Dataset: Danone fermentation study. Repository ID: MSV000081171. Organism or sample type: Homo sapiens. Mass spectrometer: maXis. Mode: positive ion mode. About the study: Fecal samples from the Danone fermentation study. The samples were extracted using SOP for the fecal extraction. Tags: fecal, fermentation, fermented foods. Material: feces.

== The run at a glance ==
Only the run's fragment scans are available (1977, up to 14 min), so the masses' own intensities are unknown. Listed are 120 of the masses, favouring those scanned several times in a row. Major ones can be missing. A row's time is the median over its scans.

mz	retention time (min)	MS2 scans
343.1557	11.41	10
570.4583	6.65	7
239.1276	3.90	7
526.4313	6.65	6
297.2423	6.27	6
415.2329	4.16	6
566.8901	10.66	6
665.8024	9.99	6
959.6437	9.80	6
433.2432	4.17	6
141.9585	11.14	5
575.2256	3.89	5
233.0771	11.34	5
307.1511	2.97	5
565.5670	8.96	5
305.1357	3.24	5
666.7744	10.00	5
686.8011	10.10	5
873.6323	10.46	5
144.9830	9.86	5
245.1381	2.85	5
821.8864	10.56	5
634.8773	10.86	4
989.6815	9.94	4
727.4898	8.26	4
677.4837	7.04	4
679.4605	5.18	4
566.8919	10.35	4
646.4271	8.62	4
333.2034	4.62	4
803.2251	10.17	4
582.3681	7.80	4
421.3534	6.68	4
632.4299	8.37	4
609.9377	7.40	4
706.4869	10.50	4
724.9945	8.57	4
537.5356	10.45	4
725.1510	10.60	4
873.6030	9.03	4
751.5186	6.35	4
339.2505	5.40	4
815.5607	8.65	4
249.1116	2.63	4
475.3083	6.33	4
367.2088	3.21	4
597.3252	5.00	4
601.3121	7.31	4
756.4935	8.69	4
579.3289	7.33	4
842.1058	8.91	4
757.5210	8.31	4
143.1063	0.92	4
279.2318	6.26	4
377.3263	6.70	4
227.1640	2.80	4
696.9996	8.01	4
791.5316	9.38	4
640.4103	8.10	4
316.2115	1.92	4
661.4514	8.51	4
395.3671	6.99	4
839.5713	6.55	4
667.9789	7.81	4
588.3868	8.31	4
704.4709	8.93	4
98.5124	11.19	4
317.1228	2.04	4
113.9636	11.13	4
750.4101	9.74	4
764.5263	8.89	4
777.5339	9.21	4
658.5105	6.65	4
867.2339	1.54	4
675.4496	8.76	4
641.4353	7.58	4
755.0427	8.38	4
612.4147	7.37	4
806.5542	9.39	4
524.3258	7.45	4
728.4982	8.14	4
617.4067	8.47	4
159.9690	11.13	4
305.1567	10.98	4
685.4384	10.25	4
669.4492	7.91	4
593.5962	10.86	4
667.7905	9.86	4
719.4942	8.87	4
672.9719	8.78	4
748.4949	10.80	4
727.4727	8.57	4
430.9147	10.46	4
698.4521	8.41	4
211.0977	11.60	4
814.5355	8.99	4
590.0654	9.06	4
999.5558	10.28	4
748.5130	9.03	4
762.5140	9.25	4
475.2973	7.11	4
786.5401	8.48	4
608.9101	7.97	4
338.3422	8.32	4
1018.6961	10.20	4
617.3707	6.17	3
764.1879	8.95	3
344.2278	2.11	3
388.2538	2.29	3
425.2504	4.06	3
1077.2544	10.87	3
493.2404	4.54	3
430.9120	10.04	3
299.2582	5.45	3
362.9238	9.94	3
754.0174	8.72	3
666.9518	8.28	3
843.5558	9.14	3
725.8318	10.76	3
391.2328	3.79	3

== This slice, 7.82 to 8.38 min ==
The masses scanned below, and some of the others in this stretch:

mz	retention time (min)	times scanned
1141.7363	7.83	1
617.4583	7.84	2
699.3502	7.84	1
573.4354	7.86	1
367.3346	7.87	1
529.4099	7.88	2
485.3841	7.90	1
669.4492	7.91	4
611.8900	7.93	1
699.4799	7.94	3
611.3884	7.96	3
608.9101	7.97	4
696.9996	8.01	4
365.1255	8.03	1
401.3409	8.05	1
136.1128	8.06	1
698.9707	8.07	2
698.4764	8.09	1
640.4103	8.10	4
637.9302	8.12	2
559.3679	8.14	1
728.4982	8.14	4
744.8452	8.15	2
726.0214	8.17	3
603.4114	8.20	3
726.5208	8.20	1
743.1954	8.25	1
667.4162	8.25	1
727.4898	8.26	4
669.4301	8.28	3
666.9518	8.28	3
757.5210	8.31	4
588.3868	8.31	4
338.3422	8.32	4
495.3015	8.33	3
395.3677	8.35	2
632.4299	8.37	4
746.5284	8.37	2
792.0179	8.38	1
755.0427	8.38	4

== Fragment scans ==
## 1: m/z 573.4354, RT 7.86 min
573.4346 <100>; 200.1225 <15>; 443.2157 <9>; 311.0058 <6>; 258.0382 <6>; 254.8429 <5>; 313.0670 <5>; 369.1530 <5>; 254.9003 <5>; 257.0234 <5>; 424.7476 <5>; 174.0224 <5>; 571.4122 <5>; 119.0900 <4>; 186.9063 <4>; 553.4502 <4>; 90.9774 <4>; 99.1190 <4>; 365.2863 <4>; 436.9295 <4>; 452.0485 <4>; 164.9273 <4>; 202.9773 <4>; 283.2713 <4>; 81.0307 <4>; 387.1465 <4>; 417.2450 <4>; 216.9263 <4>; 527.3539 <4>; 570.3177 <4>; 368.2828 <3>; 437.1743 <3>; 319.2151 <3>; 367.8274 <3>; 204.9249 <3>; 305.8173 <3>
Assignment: Tentative composition C32H61O8+. This scan alone may not settle the call.

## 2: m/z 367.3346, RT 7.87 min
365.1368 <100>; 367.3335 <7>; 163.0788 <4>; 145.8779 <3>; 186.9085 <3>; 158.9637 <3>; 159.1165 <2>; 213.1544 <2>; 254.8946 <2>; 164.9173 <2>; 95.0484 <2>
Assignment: Composition C27H43+; not identified further. This scan alone may not settle the call. Some main peaks are unassigned, so the spectrum may be mixed.

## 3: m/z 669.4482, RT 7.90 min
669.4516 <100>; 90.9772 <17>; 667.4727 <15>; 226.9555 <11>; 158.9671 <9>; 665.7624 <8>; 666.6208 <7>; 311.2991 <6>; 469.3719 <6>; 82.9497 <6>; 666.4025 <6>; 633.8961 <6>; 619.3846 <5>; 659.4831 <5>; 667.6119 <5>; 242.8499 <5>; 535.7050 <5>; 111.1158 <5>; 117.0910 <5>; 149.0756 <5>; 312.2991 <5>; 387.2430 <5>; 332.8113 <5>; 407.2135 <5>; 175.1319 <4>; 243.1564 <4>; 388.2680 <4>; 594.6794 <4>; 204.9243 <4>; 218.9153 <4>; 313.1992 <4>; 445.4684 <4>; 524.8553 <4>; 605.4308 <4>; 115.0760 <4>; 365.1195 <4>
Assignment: Mass differences fit CH2O2 + H2O to 605.4308. Low-mass fragments fit 117.0910 C6H13O2+, 115.0760 C6H11O2+, 111.1158 C8H15+. No confident formula. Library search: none.

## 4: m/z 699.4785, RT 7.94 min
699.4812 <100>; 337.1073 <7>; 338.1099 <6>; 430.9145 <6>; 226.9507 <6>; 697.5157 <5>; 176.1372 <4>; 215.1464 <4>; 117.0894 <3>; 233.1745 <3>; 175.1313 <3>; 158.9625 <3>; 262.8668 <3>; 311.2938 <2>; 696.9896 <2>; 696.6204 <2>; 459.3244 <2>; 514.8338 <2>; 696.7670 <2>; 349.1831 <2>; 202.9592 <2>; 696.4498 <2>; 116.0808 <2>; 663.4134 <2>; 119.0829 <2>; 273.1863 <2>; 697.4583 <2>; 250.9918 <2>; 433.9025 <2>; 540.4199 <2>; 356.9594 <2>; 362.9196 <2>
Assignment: Tentative composition C40H68NaO8+. Another ion of the same compound would help confirm this.

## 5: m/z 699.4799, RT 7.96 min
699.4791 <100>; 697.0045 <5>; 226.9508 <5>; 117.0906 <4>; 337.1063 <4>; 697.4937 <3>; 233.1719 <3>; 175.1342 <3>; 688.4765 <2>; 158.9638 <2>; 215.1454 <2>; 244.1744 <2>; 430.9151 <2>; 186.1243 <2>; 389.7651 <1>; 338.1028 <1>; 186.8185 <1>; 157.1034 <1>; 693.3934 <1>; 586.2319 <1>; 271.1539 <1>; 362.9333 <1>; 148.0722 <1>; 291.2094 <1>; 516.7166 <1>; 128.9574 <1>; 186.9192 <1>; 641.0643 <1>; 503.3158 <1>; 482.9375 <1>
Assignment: Tentative composition C40H68NaO8+. Another ion of the same compound would help confirm this.

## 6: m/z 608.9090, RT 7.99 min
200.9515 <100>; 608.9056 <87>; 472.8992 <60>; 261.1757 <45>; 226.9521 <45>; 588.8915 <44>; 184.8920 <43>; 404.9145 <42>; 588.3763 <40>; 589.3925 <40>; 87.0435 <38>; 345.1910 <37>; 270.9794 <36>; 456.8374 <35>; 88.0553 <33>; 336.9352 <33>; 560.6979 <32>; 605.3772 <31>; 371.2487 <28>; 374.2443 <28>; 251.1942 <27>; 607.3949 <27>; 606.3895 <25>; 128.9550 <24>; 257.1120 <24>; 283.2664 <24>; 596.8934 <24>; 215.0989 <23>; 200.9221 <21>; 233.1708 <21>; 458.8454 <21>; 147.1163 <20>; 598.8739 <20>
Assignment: Low-mass fragments fit 147.1163 C11H15+, 87.0435 C4H7O2+. No confident formula. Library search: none.

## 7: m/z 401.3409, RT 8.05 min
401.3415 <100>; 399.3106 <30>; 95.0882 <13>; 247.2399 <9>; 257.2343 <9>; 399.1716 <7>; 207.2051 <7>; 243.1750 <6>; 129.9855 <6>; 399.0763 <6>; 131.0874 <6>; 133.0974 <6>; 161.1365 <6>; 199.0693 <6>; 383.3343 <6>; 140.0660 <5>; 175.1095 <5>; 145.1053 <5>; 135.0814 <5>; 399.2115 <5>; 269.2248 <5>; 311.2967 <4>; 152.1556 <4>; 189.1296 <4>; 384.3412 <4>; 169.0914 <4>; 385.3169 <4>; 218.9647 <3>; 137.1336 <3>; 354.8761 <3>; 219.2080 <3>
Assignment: C27H45O2+; most likely C27H44O2 as [M+H]+. No structure assigned.

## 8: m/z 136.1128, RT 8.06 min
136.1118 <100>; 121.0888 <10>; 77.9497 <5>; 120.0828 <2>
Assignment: Composition C9H14N+; not identified further. This scan alone may not settle the call. (p = 0.92).
Peak assignments: 121.0888: C8H11N+•; 136.1118: C9H14N+ precursor

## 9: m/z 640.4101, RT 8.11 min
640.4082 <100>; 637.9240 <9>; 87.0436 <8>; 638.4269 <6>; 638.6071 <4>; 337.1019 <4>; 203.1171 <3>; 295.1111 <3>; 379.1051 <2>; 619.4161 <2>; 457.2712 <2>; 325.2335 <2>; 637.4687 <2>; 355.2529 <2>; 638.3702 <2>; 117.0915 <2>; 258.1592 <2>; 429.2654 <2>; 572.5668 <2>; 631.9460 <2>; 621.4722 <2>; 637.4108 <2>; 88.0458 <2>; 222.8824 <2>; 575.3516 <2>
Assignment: Low-mass fragments fit 117.0915 C6H13O2+, 87.0436 C4H7O2+. No confident formula. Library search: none.

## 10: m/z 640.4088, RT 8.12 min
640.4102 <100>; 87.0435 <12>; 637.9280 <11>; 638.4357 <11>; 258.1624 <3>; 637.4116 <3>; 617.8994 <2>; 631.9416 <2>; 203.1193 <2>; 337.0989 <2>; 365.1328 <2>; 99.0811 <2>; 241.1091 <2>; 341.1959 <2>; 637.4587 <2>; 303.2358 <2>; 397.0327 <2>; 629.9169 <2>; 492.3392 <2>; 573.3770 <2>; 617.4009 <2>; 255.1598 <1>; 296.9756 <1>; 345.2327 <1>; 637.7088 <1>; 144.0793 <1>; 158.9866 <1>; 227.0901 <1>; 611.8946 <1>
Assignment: Low-mass fragments fit 99.0811 C6H11O+, 87.0435 C4H7O2+. No confident formula. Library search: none.

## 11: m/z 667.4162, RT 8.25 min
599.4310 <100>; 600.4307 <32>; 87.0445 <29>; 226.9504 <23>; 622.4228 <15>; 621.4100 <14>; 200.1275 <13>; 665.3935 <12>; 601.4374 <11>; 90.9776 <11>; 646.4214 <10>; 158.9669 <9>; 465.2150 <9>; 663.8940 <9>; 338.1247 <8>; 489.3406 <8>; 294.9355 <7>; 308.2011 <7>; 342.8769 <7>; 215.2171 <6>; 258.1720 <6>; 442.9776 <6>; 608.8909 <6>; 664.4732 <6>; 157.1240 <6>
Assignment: Tentative composition C38H60NaO8+. This scan alone may not settle the call. (p = 0.81).
Peak assignments: 87.0445: C4H7O2+; 599.4310: C37H59O6+ (CHNaO2 lost); 621.4100: C37H58NaO6+ (CH2O2 lost); 622.4228: C37H59NaO6+•

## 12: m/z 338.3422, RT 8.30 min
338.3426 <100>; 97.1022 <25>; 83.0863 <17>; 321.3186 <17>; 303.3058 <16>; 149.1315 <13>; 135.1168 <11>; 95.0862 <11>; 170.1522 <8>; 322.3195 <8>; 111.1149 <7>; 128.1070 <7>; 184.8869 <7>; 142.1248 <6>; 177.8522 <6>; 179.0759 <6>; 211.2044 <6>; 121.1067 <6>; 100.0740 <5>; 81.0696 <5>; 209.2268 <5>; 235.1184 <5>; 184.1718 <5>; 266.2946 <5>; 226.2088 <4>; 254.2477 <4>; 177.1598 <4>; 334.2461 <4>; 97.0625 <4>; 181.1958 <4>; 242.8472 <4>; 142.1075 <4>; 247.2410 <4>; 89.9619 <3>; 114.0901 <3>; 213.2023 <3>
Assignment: Composition C22H44NO+; not identified further.

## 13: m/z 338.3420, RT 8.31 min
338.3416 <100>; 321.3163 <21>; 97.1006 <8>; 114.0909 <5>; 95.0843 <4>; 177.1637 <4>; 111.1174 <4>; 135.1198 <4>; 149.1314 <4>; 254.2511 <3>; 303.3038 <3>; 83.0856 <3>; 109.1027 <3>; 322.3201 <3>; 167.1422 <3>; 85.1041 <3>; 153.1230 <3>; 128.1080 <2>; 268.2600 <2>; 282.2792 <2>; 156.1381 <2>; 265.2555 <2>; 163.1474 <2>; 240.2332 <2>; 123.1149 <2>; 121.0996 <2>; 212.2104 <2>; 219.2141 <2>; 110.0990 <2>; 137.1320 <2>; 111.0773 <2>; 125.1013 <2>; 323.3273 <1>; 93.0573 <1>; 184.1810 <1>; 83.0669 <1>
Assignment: Probably FA 22:1 amide, C22H43NO, as [M+H]+. (p = 0.75).
Peak assignments: 83.0856: C6H11+; 97.1006: C7H13+; 111.1174: C8H15+; 114.0909: C6H12NO+; 137.1320: C10H17+; 149.1314: C11H17+; 156.1381: C9H18NO+ (C13H26 lost); 163.1474: C12H19+; 167.1422: C11H19O+ (C11H25N lost); 177.1637: C13H21+; 240.2332: C15H30NO+ (C7H14 lost); 282.2792: C18H36NO+ (C4H8 lost); 303.3038: C22H39+ (H2O + NH3 lost); 321.3163: C22H41O+ (NH3 lost); 338.3416: C22H44NO+ precursor

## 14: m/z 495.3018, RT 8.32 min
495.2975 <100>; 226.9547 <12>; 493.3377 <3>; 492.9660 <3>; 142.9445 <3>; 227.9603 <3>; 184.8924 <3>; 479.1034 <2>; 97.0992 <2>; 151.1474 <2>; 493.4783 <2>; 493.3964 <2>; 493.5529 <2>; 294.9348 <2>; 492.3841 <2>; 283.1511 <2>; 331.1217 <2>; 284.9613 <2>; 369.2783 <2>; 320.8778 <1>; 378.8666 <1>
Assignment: Tentative composition C29H45NaO3P+. Another ion of the same compound would help confirm this.

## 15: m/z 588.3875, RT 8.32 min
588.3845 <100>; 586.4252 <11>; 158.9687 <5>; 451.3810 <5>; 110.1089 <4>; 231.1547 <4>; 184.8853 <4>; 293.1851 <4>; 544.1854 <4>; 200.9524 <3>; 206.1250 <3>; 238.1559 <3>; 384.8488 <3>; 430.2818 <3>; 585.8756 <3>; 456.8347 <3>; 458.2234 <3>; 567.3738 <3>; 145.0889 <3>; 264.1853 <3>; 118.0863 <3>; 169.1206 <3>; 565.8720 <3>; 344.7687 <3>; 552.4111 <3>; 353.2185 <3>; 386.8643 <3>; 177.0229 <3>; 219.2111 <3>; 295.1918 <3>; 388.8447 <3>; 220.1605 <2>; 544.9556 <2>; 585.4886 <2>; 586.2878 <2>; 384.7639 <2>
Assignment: Mass differences fit HCl to 552.4111. Low-mass fragments fit 118.0863 C5H12NO2+. No confident formula. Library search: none.

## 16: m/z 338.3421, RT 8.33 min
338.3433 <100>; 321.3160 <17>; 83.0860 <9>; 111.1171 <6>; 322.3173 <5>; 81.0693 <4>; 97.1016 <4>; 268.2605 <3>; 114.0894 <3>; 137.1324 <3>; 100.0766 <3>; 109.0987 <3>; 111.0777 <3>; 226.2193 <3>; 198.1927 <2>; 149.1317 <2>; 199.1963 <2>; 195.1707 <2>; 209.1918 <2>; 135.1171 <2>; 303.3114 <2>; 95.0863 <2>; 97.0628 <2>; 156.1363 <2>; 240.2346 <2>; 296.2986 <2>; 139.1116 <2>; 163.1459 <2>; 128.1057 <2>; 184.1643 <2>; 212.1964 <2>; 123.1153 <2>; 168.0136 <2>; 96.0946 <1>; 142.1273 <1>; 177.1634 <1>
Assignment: Composition C22H44NO+; not identified further. This scan alone may not settle the call. (p = 0.97).
Peak assignments: 81.0693: C6H9+; 83.0860: C6H11+; 95.0863: C7H11+; 97.1016: C7H13+; 111.1171: C8H15+; 135.1171: C10H15+; 137.1324: C10H17+; 139.1116: C9H15O+ (C13H29N lost); 149.1317: C11H17+; 177.1634: C13H21+; 321.3160: C22H41O+ (NH3 lost); 338.3433: C22H44NO+ precursor

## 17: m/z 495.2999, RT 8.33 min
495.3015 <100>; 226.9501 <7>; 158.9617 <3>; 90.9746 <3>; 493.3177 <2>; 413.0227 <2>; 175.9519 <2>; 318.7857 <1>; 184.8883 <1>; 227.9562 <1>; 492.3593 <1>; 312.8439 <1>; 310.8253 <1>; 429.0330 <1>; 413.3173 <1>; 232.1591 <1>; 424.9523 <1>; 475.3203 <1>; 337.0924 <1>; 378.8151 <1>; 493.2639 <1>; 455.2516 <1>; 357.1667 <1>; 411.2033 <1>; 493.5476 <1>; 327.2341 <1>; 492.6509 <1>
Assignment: Composition C29H45NaO3P+; not identified further. Another ion of the same compound would help confirm this.

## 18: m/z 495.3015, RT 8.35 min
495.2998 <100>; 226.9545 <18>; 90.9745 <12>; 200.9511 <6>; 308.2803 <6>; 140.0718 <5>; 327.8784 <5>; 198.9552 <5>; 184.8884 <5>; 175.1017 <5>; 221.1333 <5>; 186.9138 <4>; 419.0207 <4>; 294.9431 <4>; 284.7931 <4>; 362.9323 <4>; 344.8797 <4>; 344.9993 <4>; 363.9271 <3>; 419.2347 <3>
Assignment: Tentative composition C29H45NaO3P+. Another ion of the same compound would help confirm this.

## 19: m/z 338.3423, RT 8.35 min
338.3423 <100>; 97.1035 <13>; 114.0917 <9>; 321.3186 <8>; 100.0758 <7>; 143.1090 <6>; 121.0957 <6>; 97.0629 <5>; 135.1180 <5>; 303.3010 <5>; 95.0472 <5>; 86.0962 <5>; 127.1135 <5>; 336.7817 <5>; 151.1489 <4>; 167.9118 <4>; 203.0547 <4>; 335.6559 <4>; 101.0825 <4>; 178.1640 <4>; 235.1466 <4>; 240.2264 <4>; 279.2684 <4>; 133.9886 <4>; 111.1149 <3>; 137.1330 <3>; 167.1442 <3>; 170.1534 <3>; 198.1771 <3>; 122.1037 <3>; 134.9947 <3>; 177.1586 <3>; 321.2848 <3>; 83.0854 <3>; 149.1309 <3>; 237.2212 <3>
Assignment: Tentative composition C22H44NO+.

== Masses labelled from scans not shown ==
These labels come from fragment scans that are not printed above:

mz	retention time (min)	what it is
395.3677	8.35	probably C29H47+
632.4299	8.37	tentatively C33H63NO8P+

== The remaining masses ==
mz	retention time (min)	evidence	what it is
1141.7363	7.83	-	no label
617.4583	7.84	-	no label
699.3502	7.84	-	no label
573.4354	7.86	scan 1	tentatively C32H61O8+
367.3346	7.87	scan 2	probably C27H43+ (the spectrum may be mixed)
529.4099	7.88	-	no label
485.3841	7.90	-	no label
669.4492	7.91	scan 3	no label
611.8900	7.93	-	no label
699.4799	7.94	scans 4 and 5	tentatively C40H68NaO8+
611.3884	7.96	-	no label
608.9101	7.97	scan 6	no label
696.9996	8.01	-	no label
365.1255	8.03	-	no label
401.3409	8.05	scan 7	probably C27H44O2 [M+H]+
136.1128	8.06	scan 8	probably C9H14N+
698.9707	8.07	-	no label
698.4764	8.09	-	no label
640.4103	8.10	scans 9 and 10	no label
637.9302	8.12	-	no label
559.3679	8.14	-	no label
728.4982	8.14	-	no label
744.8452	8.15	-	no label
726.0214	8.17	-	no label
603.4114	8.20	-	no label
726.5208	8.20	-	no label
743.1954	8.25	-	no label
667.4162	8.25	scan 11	tentatively C38H60NaO8+
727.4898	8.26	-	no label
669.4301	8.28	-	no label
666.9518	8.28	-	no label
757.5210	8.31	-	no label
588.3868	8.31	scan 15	no label
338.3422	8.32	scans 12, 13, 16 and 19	likely FA 22:1 amide, C22H43NO [M+H]+, usually a lab contaminant
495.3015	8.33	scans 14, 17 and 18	tentatively C29H45NaO3P+
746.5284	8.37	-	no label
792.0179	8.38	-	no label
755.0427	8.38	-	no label